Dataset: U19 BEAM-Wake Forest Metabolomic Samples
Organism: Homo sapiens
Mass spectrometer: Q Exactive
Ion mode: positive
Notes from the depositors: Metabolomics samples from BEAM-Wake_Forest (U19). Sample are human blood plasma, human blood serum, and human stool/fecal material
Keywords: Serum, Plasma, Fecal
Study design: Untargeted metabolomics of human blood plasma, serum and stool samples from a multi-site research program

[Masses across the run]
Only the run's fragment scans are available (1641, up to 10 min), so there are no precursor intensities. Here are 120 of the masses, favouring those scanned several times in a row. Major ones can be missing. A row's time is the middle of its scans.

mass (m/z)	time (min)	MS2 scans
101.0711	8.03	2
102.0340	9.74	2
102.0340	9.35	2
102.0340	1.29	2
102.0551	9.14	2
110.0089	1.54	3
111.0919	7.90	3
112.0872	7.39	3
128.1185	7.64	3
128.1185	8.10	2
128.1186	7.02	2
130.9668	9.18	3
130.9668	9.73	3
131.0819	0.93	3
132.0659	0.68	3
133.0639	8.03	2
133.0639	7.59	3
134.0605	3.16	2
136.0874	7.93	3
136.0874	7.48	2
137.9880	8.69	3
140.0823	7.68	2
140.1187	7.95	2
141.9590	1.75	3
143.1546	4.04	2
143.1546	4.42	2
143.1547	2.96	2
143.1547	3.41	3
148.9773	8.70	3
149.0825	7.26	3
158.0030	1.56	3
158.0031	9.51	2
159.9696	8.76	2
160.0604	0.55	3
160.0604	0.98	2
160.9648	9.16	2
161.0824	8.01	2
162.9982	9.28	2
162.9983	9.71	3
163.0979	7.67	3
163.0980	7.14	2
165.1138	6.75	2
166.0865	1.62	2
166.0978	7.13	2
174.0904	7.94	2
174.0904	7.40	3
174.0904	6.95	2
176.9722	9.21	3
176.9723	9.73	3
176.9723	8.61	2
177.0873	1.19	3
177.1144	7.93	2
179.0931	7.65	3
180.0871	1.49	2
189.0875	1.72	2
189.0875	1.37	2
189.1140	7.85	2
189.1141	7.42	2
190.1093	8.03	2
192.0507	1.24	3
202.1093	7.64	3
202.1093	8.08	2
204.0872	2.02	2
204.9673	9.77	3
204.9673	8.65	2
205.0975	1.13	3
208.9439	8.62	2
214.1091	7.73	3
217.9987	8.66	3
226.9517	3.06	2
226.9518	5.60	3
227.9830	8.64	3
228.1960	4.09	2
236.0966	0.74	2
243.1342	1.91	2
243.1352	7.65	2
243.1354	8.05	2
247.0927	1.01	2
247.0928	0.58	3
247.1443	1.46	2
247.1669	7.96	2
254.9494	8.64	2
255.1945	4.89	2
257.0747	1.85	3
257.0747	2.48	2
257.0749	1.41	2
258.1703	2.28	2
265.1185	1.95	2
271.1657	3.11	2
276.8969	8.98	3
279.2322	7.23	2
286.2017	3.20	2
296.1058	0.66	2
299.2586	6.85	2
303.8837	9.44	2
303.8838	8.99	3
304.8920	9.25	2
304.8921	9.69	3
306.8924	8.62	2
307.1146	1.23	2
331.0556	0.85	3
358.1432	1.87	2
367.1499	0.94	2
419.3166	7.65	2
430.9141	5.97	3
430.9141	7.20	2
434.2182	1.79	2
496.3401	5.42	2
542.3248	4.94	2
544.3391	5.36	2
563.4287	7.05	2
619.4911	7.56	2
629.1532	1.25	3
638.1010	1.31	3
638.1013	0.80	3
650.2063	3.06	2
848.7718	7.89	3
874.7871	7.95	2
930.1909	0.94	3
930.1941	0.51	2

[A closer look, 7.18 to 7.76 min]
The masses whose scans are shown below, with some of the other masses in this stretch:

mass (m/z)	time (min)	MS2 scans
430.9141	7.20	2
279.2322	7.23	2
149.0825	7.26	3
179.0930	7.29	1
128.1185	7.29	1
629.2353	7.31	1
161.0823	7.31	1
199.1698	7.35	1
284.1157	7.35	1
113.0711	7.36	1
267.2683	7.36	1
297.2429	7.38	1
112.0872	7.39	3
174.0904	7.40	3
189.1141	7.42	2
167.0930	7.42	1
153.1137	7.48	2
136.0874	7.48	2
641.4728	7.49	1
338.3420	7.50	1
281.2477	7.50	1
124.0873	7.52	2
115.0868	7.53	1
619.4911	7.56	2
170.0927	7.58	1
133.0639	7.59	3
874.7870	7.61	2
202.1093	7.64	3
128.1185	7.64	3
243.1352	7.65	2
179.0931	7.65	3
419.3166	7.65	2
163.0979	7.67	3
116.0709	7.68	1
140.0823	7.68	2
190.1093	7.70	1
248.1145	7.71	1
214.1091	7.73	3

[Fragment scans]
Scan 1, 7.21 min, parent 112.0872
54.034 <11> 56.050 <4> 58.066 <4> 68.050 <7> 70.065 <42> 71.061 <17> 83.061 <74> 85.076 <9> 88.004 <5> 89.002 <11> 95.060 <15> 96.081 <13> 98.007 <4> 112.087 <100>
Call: Ion formula C5H10N3+; adduct and structure open. Confidence 1.00.

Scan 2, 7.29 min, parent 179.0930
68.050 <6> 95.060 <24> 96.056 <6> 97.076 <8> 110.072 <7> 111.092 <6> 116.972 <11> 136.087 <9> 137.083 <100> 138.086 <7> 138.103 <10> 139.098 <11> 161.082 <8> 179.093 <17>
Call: Ion formula C8H11N4O+; adduct and structure open. Confidence 0.96.

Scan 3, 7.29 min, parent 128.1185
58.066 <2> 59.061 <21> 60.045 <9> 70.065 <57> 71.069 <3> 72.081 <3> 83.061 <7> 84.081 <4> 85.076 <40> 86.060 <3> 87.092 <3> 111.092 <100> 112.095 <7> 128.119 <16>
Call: Ion formula C6H14N3+; adduct and structure open. Confidence 1.00.
Candidates for C6H13N3 [M+H]+, with the chance of each: 2-(2-methyl-4,5-dihydroimidazol-1-yl)ethanamine, CC1=NCCN1CCN 10%; none of these 90%

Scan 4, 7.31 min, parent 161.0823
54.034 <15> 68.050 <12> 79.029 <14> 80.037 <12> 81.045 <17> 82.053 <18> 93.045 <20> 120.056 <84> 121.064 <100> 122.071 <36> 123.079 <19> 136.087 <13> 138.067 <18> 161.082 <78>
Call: Ion formula C8H9N4+; adduct and structure open. Confidence 1.00.

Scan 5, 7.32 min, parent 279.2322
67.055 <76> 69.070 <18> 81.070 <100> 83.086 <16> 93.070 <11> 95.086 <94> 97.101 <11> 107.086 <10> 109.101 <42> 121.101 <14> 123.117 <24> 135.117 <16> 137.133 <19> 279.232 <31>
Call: Ion formula C18H31O2+; adduct and structure open. Confidence 1.00. Likely class: Fatty Acyls.

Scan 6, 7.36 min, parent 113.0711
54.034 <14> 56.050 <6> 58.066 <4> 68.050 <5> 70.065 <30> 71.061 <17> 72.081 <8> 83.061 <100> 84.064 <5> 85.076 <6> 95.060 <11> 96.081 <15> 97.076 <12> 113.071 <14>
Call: Ion formula C5H9N2O+; adduct and structure open. Confidence 1.00.

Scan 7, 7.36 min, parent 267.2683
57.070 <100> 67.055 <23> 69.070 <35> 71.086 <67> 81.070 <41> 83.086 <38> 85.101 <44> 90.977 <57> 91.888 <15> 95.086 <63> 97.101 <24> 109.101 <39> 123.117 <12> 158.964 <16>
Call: Ion formula C18H35O+; adduct and structure open. Confidence 1.00. Likely class: Fatty Acyls.

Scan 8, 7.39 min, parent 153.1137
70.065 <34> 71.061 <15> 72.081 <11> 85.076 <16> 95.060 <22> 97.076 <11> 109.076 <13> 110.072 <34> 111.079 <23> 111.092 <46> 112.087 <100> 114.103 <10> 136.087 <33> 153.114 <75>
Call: Ion formula C7H13N4+; adduct and structure open. Confidence 0.98.

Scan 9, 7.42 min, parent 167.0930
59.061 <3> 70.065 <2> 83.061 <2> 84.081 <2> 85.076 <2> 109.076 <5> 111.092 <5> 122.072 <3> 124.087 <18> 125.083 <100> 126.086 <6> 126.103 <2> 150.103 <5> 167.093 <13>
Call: Ion formula C7H11N4O+; adduct and structure open. Confidence 0.98. Likely class: Organonitrogen compounds.

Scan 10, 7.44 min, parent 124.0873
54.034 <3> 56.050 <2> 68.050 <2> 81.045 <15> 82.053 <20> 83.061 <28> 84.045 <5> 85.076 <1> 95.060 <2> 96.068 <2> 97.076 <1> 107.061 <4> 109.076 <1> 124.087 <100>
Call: Ion formula C6H10N3+; adduct and structure open. Confidence 1.00.

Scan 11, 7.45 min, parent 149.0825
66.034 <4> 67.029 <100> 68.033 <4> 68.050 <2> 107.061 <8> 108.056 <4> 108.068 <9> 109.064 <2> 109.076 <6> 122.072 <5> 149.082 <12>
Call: Ion formula C7H9N4+; adduct and structure open. Confidence 1.00.

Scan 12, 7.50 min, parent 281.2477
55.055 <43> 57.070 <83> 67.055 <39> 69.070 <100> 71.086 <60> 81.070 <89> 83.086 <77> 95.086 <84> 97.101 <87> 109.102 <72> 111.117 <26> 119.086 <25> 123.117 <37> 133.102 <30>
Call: Ion formula C18H33O2+; adduct and structure open. Confidence 1.00. Likely class: Fatty Acyls.

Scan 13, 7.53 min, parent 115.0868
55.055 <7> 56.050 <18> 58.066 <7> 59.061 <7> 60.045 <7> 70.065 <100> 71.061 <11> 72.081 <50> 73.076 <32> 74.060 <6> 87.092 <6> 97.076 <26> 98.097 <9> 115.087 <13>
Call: C5H11N2O+; most likely C5H10N2O as [M+H]+. No structure assigned. Confidence 0.90.

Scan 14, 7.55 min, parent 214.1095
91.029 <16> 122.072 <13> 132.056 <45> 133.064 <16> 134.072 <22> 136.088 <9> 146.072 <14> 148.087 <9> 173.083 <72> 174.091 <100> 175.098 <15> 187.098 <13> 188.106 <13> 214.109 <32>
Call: Ion formula C11H12N5+; adduct and structure open. Confidence 0.96.

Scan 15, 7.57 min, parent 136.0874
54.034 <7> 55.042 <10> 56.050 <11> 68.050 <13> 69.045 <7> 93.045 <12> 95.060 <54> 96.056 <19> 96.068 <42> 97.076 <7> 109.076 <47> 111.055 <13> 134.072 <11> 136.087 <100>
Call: Ion formula C7H10N3+; adduct and structure open. Confidence 0.94.

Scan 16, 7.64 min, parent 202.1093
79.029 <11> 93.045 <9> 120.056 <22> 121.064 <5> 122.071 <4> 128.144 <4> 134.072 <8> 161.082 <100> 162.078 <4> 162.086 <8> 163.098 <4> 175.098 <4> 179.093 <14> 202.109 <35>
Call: Ion formula C10H12N5+; adduct and structure open. Confidence 0.99.

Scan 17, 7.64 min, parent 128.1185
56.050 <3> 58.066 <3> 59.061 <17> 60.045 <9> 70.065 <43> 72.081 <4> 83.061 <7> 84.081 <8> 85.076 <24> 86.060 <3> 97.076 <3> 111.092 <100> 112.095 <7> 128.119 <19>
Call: Ion formula C6H14N3+; adduct and structure open. Confidence 1.00.
Candidates for C6H13N3 [M+H]+, with the chance of each: 2-(2-methyl-4,5-dihydroimidazol-1-yl)ethanamine, CC1=NCCN1CCN 10%; none of these 90%

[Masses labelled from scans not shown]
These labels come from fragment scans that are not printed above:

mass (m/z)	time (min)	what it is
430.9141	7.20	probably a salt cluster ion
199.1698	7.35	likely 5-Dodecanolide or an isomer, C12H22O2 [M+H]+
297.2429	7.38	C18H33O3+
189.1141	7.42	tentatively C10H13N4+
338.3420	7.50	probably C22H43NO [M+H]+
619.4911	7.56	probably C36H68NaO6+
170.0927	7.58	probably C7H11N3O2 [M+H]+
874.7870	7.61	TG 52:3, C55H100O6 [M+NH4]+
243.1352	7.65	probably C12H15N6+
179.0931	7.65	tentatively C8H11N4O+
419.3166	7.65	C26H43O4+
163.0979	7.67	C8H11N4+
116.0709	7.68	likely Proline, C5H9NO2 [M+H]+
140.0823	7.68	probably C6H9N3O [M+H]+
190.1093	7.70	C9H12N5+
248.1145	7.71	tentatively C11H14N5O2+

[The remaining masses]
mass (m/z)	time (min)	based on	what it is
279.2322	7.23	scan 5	C18H31O2+
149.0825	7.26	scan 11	C7H9N4+
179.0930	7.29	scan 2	C8H11N4O+
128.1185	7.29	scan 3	C6H14N3+
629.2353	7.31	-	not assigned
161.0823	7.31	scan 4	C8H9N4+
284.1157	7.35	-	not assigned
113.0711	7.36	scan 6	C5H9N2O+
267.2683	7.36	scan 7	C18H35O+
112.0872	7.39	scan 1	C5H10N3+
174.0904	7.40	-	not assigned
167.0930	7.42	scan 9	C7H11N4O+
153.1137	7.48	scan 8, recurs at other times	C7H13N4+ (perhaps background, or a peak's tail)
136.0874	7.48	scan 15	C7H10N3+
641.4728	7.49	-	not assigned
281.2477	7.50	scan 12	C18H33O2+
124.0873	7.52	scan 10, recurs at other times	C6H10N3+ (perhaps background, or a peak's tail)
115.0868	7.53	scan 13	probably C5H10N2O [M+H]+
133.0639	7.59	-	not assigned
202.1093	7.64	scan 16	C10H12N5+
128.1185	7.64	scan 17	C6H14N3+
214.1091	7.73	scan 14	C11H12N5+